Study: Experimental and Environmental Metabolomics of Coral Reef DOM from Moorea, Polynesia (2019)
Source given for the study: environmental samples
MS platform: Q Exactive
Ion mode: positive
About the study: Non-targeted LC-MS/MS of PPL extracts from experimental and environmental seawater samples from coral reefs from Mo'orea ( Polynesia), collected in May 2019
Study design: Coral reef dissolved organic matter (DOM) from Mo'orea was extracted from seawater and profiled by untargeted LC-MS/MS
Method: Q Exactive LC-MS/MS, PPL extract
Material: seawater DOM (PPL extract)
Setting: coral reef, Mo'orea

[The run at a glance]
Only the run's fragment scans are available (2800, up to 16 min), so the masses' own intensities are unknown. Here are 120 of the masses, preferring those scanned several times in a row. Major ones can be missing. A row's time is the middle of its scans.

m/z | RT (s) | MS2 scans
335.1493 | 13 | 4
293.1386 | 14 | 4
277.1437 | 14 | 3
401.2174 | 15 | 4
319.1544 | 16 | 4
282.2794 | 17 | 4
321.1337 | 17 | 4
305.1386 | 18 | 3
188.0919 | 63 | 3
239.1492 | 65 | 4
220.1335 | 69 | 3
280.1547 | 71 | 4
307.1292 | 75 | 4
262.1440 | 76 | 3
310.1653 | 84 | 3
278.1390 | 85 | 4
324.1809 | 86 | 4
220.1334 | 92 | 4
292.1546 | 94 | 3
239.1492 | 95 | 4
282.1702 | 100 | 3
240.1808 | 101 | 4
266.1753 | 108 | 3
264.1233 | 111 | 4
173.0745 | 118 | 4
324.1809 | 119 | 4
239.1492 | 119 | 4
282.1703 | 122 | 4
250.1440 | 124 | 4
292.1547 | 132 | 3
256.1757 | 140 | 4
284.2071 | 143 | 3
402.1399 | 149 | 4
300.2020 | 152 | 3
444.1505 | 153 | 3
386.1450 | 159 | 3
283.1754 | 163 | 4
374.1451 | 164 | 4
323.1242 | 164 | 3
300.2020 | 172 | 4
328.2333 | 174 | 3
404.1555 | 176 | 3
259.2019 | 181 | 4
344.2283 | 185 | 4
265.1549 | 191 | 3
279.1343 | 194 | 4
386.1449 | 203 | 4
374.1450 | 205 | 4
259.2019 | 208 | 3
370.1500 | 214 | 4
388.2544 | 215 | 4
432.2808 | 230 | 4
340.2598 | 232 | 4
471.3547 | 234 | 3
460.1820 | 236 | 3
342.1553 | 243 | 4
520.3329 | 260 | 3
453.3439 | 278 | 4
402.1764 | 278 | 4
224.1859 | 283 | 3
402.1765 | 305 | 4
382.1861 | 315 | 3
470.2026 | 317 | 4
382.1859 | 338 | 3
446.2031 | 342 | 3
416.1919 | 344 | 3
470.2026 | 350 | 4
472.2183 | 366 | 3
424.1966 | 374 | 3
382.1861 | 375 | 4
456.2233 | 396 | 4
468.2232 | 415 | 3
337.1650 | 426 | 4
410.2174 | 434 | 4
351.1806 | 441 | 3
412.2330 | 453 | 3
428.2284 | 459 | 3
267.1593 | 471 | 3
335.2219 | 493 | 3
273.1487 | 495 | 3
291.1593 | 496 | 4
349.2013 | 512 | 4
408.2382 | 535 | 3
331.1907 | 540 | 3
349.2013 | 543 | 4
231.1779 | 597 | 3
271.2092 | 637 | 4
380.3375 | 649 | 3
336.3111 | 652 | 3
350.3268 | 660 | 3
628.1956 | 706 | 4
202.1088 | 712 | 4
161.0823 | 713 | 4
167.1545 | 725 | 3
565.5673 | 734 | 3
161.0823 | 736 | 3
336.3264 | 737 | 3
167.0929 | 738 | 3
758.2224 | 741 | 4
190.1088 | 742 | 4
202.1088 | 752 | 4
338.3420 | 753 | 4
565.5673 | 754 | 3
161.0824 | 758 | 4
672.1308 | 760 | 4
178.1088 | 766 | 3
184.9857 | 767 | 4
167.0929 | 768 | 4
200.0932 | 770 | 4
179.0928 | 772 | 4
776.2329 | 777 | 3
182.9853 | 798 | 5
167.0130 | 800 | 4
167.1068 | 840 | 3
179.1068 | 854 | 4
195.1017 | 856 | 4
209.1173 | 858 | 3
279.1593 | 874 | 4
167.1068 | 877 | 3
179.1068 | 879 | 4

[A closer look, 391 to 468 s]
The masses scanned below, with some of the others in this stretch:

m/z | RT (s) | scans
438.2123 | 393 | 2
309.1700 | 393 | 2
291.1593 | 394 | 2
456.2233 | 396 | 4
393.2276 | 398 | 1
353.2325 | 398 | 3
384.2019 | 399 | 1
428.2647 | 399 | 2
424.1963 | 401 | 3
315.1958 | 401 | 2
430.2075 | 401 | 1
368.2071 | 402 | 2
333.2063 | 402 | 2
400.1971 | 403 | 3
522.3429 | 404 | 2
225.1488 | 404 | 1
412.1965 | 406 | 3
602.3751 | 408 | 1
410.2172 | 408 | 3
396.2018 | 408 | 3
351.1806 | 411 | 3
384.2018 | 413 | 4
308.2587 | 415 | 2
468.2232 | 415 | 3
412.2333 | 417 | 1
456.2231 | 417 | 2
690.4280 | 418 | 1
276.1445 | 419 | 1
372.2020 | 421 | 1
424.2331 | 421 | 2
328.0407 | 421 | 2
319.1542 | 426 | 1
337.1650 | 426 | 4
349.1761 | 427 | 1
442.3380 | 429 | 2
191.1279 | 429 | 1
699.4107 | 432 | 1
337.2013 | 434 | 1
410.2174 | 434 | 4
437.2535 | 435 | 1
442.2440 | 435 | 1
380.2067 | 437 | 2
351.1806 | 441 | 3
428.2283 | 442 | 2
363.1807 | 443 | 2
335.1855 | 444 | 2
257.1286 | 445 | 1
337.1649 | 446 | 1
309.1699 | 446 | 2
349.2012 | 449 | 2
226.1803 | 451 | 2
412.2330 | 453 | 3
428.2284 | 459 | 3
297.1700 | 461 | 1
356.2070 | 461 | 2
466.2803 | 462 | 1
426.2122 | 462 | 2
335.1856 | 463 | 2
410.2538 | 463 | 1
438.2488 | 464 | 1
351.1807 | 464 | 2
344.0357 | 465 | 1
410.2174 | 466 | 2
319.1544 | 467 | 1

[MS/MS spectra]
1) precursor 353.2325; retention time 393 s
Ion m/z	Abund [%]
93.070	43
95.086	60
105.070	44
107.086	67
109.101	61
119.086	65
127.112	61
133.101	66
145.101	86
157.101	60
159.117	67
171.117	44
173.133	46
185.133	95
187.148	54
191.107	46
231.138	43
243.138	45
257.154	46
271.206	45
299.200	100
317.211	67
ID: Composition C20H33O5+; not identified further.
Peaks: 317.211 C20H29O3+ (loss of 2 H2O); 299.200 C20H27O2+ (loss of 3 H2O); 271.206 C19H27O+; 257.154 C17H21O2+; 191.107 C12H15O2+; 187.148 C14H19+; 185.133 C14H17+; 173.133 C13H17+; 171.117 C13H15+; 159.117 C12H15+; 157.101 C12H13+; 145.101 C11H13+; 133.101 C10H13+; 127.112 C8H15O+; 119.086 C9H11+; 109.101 C8H13+; 107.086 C8H11+; 105.070 C8H9+; 95.086 C7H11+; 93.070 C7H9+

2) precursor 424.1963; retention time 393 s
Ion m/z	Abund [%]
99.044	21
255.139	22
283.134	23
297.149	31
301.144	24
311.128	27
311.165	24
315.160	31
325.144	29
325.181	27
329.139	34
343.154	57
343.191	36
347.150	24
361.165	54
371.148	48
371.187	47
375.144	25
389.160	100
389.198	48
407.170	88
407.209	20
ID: C21H30NO8+; most likely C21H26O8 as [M+NH4]+. No structure assigned.
Peaks: 407.170 C21H27O8+ (loss of NH3); 389.160 C21H25O7+ (loss of H2O + NH3); 375.144 C20H23O7+; 371.148 C21H23O6+ (loss of 2 H2O + NH3); 361.165 C20H25O6+ (loss of CH5NO2); 347.150 C19H23O6+ (loss of C2H7NO2); 343.154 C20H23O5+; 329.139 C19H21O5+; 325.144 C20H21O4+; 315.160 C19H23O4+; 311.165 C20H23O3+; 311.128 C19H19O4+; 301.144 C18H21O4+; 297.149 C19H21O3+; 283.134 C18H19O3+; 255.139 C17H19O2+; 99.044 C5H7O2+

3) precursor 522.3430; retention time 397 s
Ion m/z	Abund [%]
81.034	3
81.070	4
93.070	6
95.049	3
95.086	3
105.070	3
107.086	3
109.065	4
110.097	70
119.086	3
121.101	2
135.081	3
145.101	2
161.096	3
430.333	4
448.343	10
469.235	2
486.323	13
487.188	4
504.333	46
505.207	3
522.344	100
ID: Composition C29H48NO7+; not identified further.
Peaks: 522.344 C29H48NO7+ (precursor); 504.333 C29H46NO6+ (loss of H2O); 486.323 C29H44NO5+ (loss of 2 H2O); 448.343 C27H46NO4+ (loss of C2H2O3); 430.333 C27H44NO3+ (loss of C2H4O4); 135.081 C9H11O+; 110.097 C7H12N+; 109.065 C7H9O+; 107.086 C8H11+; 95.049 C6H7O+; 93.070 C7H9+; 81.070 C6H9+; 81.034 C5H5O+

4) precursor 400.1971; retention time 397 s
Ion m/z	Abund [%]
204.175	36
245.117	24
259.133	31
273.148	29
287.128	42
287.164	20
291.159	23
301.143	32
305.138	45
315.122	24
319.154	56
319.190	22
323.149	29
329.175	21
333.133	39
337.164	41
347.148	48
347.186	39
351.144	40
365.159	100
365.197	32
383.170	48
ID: Composition C19H30NO8+; not identified further.
Peaks: 383.170 C19H27O8+ (loss of NH3); 365.159 C19H25O7+ (loss of H2O + NH3); 351.144 C18H23O7+; 347.148 C19H23O6+ (loss of 2 H2O + NH3); 337.164 C18H25O6+ (loss of CH5NO2); 333.133 C18H21O6+; 323.149 C17H23O6+ (loss of C2H7NO2); 319.154 C18H23O5+; 315.122 C18H19O5+; 305.138 C17H21O5+; 301.143 C18H21O4+; 291.159 C17H23O4+; 287.164 C18H23O3+; 287.128 C17H19O4+; 273.148 C17H21O3+; 259.133 C16H19O3+; 204.175 C14H22N+

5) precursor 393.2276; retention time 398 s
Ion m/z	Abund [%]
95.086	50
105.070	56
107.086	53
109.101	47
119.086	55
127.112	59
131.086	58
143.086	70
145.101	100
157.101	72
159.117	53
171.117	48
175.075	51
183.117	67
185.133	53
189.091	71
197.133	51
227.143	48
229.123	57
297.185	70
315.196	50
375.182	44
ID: Composition C22H33O6+; not identified further.
Peaks: 315.196 C20H27O3+ (loss of C2H6O3); 297.185 C20H25O2+; 229.123 C15H17O2+; 227.143 C16H19O+; 197.133 C15H17+; 189.091 C12H13O2+; 185.133 C14H17+; 183.117 C14H15+; 175.075 C11H11O2+; 171.117 C13H15+; 159.117 C12H15+; 157.101 C12H13+; 145.101 C11H13+; 143.086 C11H11+; 131.086 C10H11+; 127.112 C8H15O+; 119.086 C9H11+; 109.101 C8H13+; 107.086 C8H11+; 105.070 C8H9+; 95.086 C7H11+

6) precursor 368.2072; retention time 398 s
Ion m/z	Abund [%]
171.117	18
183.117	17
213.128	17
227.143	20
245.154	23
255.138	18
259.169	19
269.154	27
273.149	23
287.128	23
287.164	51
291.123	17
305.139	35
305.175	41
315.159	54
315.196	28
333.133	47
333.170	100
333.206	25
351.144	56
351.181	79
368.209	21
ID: C19H30NO6+; most likely C19H26O6 as [M+NH4]+. No structure assigned.
Peaks: 368.209 C19H30NO6+ (precursor); 351.181 C19H27O6+ (loss of NH3); 333.170 C19H25O5+ (loss of H2O + NH3); 315.159 C19H23O4+ (loss of 2 H2O + NH3); 305.175 C18H25O4+ (loss of CH5NO2); 305.139 C17H21O5+; 291.123 C16H19O5+; 287.164 C18H23O3+; 287.128 C17H19O4+; 273.149 C17H21O3+; 269.154 C18H21O2+; 259.169 C17H23O2+; 255.138 C17H19O2+; 245.154 C16H21O2+; 227.143 C16H19O+; 183.117 C14H15+; 171.117 C13H15+

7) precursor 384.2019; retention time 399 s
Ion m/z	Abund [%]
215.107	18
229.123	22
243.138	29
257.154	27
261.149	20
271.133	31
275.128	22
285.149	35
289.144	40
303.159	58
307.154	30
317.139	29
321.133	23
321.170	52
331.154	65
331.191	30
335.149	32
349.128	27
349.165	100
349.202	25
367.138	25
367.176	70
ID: C19H30NO7+; most likely C19H26O7 as [M+NH4]+. No structure assigned.
Peaks: 367.176 C19H27O7+ (loss of NH3); 349.165 C19H25O6+ (loss of H2O + NH3); 335.149 C18H23O6+; 331.154 C19H23O5+ (loss of 2 H2O + NH3); 321.170 C18H25O5+ (loss of CH5NO2); 321.133 C17H21O6+; 317.139 C18H21O5+; 307.154 C17H23O5+ (loss of C2H7NO2); 303.159 C18H23O4+; 289.144 C17H21O4+; 285.149 C18H21O3+; 275.128 C16H19O4+; 271.133 C17H19O3+; 261.149 C16H21O3+; 257.154 C17H21O2+; 243.138 C16H19O2+

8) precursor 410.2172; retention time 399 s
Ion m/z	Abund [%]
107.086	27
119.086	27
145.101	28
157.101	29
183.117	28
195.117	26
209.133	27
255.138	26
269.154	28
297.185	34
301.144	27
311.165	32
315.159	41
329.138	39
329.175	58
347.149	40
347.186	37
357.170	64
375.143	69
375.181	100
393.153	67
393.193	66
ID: C21H32NO7+; most likely C21H28O7 as [M+NH4]+. No structure assigned.
Peaks: 393.193 C21H29O7+ (loss of NH3); 375.181 C21H27O6+ (loss of H2O + NH3); 357.170 C21H25O5+ (loss of 2 H2O + NH3); 347.186 C20H27O5+ (loss of CH5NO2); 347.149 C19H23O6+; 329.175 C20H25O4+; 329.138 C19H21O5+; 315.159 C19H23O4+; 311.165 C20H23O3+; 301.144 C18H21O4+; 297.185 C20H25O2+; 269.154 C18H21O2+; 209.133 C16H17+; 195.117 C15H15+; 183.117 C14H15+; 157.101 C12H13+; 145.101 C11H13+; 119.086 C9H11+; 107.086 C8H11+

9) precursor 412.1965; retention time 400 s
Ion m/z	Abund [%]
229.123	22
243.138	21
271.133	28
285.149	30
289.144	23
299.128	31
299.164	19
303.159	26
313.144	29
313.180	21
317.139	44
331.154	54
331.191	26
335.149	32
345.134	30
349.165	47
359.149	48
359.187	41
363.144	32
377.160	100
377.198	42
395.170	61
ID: C20H30NO8+; most likely C20H26O8 as [M+NH4]+. No structure assigned.
Peaks: 395.170 C20H27O8+ (loss of NH3); 377.160 C20H25O7+ (loss of H2O + NH3); 363.144 C19H23O7+; 359.149 C20H23O6+ (loss of 2 H2O + NH3); 349.165 C19H25O6+ (loss of CH5NO2); 345.134 C19H21O6+; 335.149 C18H23O6+ (loss of C2H7NO2); 331.154 C19H23O5+; 317.139 C18H21O5+; 313.144 C19H21O4+; 303.159 C18H23O4+; 299.164 C19H23O3+; 299.128 C18H19O4+; 289.144 C17H21O4+; 285.149 C18H21O3+; 271.133 C17H19O3+; 243.138 C16H19O2+; 229.123 C15H17O2+

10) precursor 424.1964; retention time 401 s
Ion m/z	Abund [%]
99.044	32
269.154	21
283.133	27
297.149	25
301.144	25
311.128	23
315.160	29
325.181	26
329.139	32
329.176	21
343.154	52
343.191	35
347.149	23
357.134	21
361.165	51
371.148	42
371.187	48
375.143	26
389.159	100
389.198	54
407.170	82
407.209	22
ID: C21H30NO8+; most likely C21H26O8 as [M+NH4]+. No structure assigned.
Peaks: 407.170 C21H27O8+ (loss of NH3); 389.159 C21H25O7+ (loss of H2O + NH3); 371.148 C21H23O6+ (loss of 2 H2O + NH3); 361.165 C20H25O6+ (loss of CH5NO2); 357.134 C20H21O6+; 347.149 C19H23O6+ (loss of C2H7NO2); 343.154 C20H23O5+; 329.176 C20H25O4+ (loss of CH5NO4); 329.139 C19H21O5+; 315.160 C19H23O4+; 311.128 C19H19O4+; 301.144 C18H21O4+; 297.149 C19H21O3+; 283.133 C18H19O3+; 269.154 C18H21O2+; 99.044 C5H7O2+

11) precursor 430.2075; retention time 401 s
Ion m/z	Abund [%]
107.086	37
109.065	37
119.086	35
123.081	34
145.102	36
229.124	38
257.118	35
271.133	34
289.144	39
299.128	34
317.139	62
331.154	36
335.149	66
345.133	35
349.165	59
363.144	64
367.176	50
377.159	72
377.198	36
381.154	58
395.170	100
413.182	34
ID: C20H32NO9+; most likely C20H28O9 as [M+NH4]+. No structure assigned.
Peaks: 413.182 C20H29O9+ (loss of NH3); 395.170 C20H27O8+ (loss of H2O + NH3); 381.154 C19H25O8+; 377.159 C20H25O7+ (loss of 2 H2O + NH3); 367.176 C19H27O7+ (loss of CH5NO2); 363.144 C19H23O7+; 349.165 C19H25O6+; 345.133 C19H21O6+; 335.149 C18H23O6+; 331.154 C19H23O5+; 317.139 C18H21O5+; 299.128 C18H19O4+; 289.144 C17H21O4+; 271.133 C17H19O3+; 145.102 C11H13+; 123.081 C8H11O+; 119.086 C9H11+; 109.065 C7H9O+; 107.086 C8H11+

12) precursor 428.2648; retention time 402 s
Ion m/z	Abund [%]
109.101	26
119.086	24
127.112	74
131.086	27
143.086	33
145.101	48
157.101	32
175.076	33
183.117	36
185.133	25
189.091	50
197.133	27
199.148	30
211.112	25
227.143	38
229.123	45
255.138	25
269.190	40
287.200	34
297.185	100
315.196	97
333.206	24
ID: C22H38NO7+; most likely C22H34O7 as [M+NH4]+. No structure assigned.
Peaks: 333.206 C20H29O4+; 315.196 C20H27O3+; 297.185 C20H25O2+; 287.200 C19H27O2+; 269.190 C19H25O+; 229.123 C15H17O2+; 227.143 C16H19O+; 211.112 C15H15O+; 199.148 C15H19+; 197.133 C15H17+; 189.091 C12H13O2+; 185.133 C14H17+; 183.117 C14H15+; 175.076 C11H11O2+; 157.101 C12H13+; 145.101 C11H13+; 143.086 C11H11+; 131.086 C10H11+; 127.112 C8H15O+; 119.086 C9H11+; 109.101 C8H13+

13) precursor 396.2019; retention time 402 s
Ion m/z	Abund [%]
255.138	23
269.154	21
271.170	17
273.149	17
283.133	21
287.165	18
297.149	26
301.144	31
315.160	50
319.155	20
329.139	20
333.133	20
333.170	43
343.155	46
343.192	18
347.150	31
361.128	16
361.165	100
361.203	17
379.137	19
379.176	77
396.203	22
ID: C20H30NO7+; most likely C20H26O7 as [M+NH4]+. No structure assigned.
Peaks: 396.203 C20H30NO7+ (precursor); 379.176 C20H27O7+ (loss of NH3); 361.165 C20H25O6+ (loss of H2O + NH3); 347.150 C19H23O6+; 343.155 C20H23O5+ (loss of 2 H2O + NH3); 333.170 C19H25O5+ (loss of CH5NO2); 333.133 C18H21O6+; 329.139 C19H21O5+; 319.155 C18H23O5+ (loss of C2H7NO2); 315.160 C19H23O4+; 301.144 C18H21O4+; 297.149 C19H21O3+; 287.165 C18H23O3+; 283.133 C18H19O3+; 273.149 C17H21O3+; 271.170 C18H23O2+; 269.154 C18H21O2+; 255.138 C17H19O2+

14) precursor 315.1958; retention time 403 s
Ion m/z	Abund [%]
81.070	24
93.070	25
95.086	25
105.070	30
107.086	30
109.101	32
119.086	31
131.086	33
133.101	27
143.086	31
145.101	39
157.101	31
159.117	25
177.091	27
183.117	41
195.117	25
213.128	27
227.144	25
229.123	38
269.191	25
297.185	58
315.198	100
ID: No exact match. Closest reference: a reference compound, COC(=O)C1=CC(O)C23OC1CC2(C)CCC(C(C)C)O3 ([M+H-2H2O]+ 261.1485), shifted by +54.0470 (+C4H6). 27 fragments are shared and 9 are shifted. Ion formula C20H27O3+. The scaffold is a hypothesis.
Peaks: 315.198 C20H27O3+ (precursor); 297.185 C20H25O2+ (loss of H2O); 229.123 C15H17O2+ (loss of C5H10O); 227.144 C16H19O+ (loss of C4H8O2); 213.128 C15H17O+; 183.117 C14H15+; 177.091 C11H13O2+; 159.117 C12H15+; 157.101 C12H13+; 145.101 C11H13+; 143.086 C11H11+; 133.101 C10H13+; 131.086 C10H11+; 119.086 C9H11+; 109.101 C8H13+; 107.086 C8H11+; 105.070 C8H9+; 95.086 C7H11+; 93.070 C7H9+; 81.070 C6H9+

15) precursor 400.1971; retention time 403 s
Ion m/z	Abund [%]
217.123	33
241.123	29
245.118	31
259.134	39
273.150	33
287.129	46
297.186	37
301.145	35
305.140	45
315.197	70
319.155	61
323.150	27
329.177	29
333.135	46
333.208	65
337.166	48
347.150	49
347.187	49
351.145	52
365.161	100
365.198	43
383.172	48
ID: C19H30NO8+; most likely C19H26O8 as [M+NH4]+. No structure assigned.
Peaks: 383.172 C19H27O8+ (loss of NH3); 365.161 C19H25O7+ (loss of H2O + NH3); 351.145 C18H23O7+; 347.150 C19H23O6+ (loss of 2 H2O + NH3); 333.135 C18H21O6+; 323.150 C17H23O6+ (loss of C2H7NO2); 319.155 C18H23O5+; 305.140 C17H21O5+; 301.145 C18H21O4+; 273.150 C17H21O3+; 259.134 C16H19O3+; 241.123 C16H17O2+; 217.123 C14H17O2+

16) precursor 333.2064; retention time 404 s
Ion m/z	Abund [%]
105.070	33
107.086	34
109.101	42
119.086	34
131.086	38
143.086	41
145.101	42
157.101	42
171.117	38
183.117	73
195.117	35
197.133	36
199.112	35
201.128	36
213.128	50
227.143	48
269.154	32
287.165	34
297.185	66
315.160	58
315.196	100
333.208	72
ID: Composition C20H29O4+; not identified further.
Peaks: 333.208 C20H29O4+ (precursor); 315.196 C20H27O3+ (loss of H2O); 297.185 C20H25O2+ (loss of 2 H2O); 287.165 C18H23O3+ (loss of C2H6O); 269.154 C18H21O2+; 227.143 C16H19O+; 213.128 C15H17O+; 201.128 C14H17O+; 199.112 C14H15O+; 197.133 C15H17+; 183.117 C14H15+; 171.117 C13H15+; 157.101 C12H13+; 145.101 C11H13+; 143.086 C11H11+; 131.086 C10H11+; 119.086 C9H11+; 109.101 C8H13+; 107.086 C8H11+; 105.070 C8H9+

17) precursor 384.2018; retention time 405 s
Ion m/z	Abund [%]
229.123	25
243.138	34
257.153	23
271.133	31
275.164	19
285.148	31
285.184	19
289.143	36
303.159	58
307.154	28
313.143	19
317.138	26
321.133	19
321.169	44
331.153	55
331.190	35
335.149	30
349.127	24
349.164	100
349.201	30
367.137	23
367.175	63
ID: C19H30NO7+; most likely C19H26O7 as [M+NH4]+. No structure assigned.
Peaks: 367.175 C19H27O7+ (loss of NH3); 349.164 C19H25O6+ (loss of H2O + NH3); 335.149 C18H23O6+; 331.153 C19H23O5+ (loss of 2 H2O + NH3); 321.169 C18H25O5+ (loss of CH5NO2); 321.133 C17H21O6+; 317.138 C18H21O5+; 313.143 C19H21O4+; 307.154 C17H23O5+ (loss of C2H7NO2); 303.159 C18H23O4+; 289.143 C17H21O4+; 285.148 C18H21O3+; 275.164 C17H23O3+; 271.133 C17H19O3+; 257.153 C17H21O2+; 243.138 C16H19O2+

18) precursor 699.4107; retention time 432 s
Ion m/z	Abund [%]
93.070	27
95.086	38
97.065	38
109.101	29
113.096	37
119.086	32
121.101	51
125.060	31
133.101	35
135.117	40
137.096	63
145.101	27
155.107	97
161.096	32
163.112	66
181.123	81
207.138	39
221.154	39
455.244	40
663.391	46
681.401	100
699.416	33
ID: Ion formula probably C40H59O10+.
Peaks: 699.416 C40H59O10+ (precursor); 681.401 C40H57O9+ (loss of H2O); 663.391 C40H55O8+ (loss of 2 H2O); 455.244 C27H35O6+; 221.154 C14H21O2+; 207.138 C13H19O2+; 181.123 C11H17O2+; 163.112 C11H15O+; 161.096 C11H13O+; 155.107 C9H15O2+; 145.101 C11H13+; 137.096 C9H13O+; 135.117 C10H15+; 133.101 C10H13+; 125.060 C7H9O2+; 121.101 C9H13+; 119.086 C9H11+; 113.096 C7H13O+; 109.101 C8H13+; 97.065 C6H9O+; 95.086 C7H11+; 93.070 C7H9+

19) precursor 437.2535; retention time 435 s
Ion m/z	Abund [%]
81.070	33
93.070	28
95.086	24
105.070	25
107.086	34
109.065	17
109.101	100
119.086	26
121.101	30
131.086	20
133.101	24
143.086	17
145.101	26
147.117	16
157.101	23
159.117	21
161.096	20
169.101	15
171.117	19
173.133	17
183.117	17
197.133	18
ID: C24H37O7+; most likely C24H36O7 as [M+H]+. No structure assigned.
Peaks: 197.133 C15H17+; 183.117 C14H15+; 173.133 C13H17+; 171.117 C13H15+; 169.101 C13H13+; 161.096 C11H13O+; 159.117 C12H15+; 157.101 C12H13+; 147.117 C11H15+; 145.101 C11H13+; 143.086 C11H11+; 133.101 C10H13+; 131.086 C10H11+; 121.101 C9H13+; 119.086 C9H11+; 109.101 C8H13+; 109.065 C7H9O+; 107.086 C8H11+; 105.070 C8H9+; 95.086 C7H11+; 93.070 C7H9+; 81.070 C6H9+

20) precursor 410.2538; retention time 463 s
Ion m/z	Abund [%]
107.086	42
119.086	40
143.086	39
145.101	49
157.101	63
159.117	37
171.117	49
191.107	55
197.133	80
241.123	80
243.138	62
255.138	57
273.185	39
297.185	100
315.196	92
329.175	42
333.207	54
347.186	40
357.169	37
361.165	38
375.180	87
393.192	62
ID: C22H36NO6+; most likely C22H32O6 as [M+NH4]+. No structure assigned.
Peaks: 347.186 C20H27O5+; 333.207 C20H29O4+ (loss of C2H7NO2); 329.175 C20H25O4+; 315.196 C20H27O3+; 297.185 C20H25O2+; 273.185 C18H25O2+; 197.133 C15H17+; 191.107 C12H15O2+; 171.117 C13H15+; 159.117 C12H15+; 157.101 C12H13+; 145.101 C11H13+; 143.086 C11H11+; 119.086 C9H11+; 107.086 C8H11+

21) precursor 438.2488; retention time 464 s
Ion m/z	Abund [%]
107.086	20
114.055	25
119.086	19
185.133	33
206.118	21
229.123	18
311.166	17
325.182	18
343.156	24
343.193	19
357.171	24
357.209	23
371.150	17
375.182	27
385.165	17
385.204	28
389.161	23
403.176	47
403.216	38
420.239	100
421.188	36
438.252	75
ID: Neutral losses: H2O to 420.239. By mass alone: 119.086 C9H11+, 114.055 C5H8NO2+, 107.086 C8H11+. No confident formula. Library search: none.

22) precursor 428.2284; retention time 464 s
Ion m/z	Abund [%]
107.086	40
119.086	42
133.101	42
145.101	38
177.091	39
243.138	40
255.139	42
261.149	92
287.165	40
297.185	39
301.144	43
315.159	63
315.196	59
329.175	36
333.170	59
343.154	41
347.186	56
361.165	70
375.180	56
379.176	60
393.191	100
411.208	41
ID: C21H34NO8+; most likely C21H30O8 as [M+NH4]+. No structure assigned.
Peaks: 393.191 C21H29O7+ (loss of H2O + NH3); 379.176 C20H27O7+; 375.180 C21H27O6+ (loss of 2 H2O + NH3); 361.165 C20H25O6+; 347.186 C20H27O5+; 343.154 C20H23O5+; 333.170 C19H25O5+; 329.175 C20H25O4+; 315.196 C20H27O3+; 315.159 C19H23O4+; 301.144 C18H21O4+; 297.185 C20H25O2+; 287.165 C18H23O3+; 261.149 C16H21O3+; 177.091 C11H13O2+; 145.101 C11H13+; 133.101 C10H13+; 119.086 C9H11+; 107.086 C8H11+

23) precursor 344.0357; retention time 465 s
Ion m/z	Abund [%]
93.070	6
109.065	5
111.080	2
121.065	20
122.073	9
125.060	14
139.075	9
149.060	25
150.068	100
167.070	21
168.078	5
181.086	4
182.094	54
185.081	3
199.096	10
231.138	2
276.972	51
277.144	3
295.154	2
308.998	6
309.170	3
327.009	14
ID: Neutral losses: NH3 to 327.009. By mass alone: 125.060 C7H9O2+, 121.065 C8H9O+, 93.070 C7H9+. Tentative formulas, best first: C14H15ClNO5S+ 0.37. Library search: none.

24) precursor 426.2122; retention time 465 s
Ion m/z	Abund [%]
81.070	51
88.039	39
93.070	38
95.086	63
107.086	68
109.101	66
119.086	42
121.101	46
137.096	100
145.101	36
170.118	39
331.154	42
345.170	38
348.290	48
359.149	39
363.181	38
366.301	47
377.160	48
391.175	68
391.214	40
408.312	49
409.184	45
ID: Composition C21H32NO8+; not identified further.
Peaks: 391.175 C21H27O7+ (loss of H2O + NH3); 377.160 C20H25O7+; 363.181 C20H27O6+ (loss of CH5NO2); 359.149 C20H23O6+; 345.170 C20H25O5+; 331.154 C19H23O5+; 170.118 C9H16NO2+; 145.101 C11H13+; 137.096 C9H13O+; 121.101 C9H13+; 119.086 C9H11+; 109.101 C8H13+; 107.086 C8H11+; 95.086 C7H11+; 93.070 C7H9+; 81.070 C6H9+

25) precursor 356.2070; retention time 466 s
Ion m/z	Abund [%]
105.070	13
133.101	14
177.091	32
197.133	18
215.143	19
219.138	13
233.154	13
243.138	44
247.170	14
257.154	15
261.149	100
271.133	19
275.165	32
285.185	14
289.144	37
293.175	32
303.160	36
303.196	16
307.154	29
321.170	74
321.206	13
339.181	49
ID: C18H30NO6+; most likely C18H26O6 as [M+NH4]+. No structure assigned.
Peaks: 339.181 C18H27O6+ (loss of NH3); 321.170 C18H25O5+ (loss of H2O + NH3); 307.154 C17H23O5+; 303.160 C18H23O4+ (loss of 2 H2O + NH3); 293.175 C17H25O4+ (loss of CH5NO2); 289.144 C17H21O4+; 275.165 C17H23O3+; 271.133 C17H19O3+; 261.149 C16H21O3+; 257.154 C17H21O2+; 247.170 C16H23O2+; 243.138 C16H19O2+; 233.154 C15H21O2+; 219.138 C14H19O2+; 215.143 C15H19O+; 197.133 C15H17+; 177.091 C11H13O2+; 133.101 C10H13+; 105.070 C8H9+

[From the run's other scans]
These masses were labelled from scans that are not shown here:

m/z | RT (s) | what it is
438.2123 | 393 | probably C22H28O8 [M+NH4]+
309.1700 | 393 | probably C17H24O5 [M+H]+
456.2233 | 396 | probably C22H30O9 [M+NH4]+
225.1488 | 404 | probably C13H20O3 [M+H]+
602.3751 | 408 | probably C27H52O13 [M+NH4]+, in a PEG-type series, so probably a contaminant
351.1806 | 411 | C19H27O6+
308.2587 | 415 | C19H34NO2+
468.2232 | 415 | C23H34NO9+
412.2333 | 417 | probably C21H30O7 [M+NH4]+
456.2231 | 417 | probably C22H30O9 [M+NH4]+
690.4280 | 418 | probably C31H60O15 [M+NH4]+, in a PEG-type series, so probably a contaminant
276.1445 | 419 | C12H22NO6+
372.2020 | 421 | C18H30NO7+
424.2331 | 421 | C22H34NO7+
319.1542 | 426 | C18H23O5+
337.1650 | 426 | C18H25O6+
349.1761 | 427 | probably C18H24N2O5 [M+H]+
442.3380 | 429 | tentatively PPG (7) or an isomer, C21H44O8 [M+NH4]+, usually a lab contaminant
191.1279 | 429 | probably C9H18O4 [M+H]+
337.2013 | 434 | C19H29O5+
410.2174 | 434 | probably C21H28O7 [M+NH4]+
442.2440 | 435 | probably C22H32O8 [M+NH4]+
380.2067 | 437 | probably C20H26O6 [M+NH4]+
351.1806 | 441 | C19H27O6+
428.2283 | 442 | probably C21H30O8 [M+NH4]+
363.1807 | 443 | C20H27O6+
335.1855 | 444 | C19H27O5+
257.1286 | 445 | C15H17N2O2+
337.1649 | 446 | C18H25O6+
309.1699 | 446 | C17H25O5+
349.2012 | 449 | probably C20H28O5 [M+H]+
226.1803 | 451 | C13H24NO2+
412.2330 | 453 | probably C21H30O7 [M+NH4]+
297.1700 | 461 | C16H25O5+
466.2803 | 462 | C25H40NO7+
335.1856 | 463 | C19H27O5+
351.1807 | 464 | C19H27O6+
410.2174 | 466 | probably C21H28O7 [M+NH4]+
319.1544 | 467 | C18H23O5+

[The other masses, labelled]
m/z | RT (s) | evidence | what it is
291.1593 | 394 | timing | probably [M+H-H2O]+ of the molecule that gives 309.1700 (C17H24O5)
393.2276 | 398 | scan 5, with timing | probably [M+H-H2O]+ of the molecule that gives 428.2647 (C22H34O7)
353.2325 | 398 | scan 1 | C20H33O5+
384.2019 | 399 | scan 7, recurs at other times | probably C19H26O7 [M+NH4]+ (perhaps background, or a peak's tail)
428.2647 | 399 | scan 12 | probably C22H34O7 [M+NH4]+
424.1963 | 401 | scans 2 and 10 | probably C21H26O8 [M+NH4]+
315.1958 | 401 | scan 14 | C20H27O3+
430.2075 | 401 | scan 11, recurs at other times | probably C20H28O9 [M+NH4]+ (perhaps background, or a peak's tail)
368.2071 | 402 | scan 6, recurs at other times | probably C19H26O6 [M+NH4]+ (perhaps background, or a peak's tail)
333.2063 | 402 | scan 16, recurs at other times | C20H29O4+ (perhaps background, or a peak's tail)
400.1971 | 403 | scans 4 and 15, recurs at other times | probably C19H26O8 [M+NH4]+ (perhaps background, or a peak's tail)
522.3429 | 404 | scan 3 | C29H48NO7+
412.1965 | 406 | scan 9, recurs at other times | probably C20H26O8 [M+NH4]+ (perhaps background, or a peak's tail)
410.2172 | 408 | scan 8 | probably C21H28O7 [M+NH4]+
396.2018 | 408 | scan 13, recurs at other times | probably C20H26O7 [M+NH4]+ (perhaps background, or a peak's tail)
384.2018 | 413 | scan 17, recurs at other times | probably C19H26O7 [M+NH4]+ (perhaps background, or a peak's tail)
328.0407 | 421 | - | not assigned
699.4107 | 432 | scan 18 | tentatively C40H59O10+
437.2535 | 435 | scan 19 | probably C24H36O7 [M+H]+
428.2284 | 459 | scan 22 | probably C21H30O8 [M+NH4]+
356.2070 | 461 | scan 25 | probably C18H26O6 [M+NH4]+
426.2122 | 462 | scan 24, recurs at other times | C21H32NO8+ (perhaps background, or a peak's tail)
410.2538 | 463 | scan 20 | probably C22H32O6 [M+NH4]+
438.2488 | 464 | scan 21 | not assigned
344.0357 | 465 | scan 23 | not assigned

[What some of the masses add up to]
- At 393 s, 2 masses probably come from one molecule, C17H24O5: 309.1700 [M+H]+ and 291.1593 [M+H-H2O]+.
- At 399 s, 2 masses probably come from one molecule, C22H34O7: 428.2647 [M+NH4]+ and 393.2276 [M+H-H2O]+.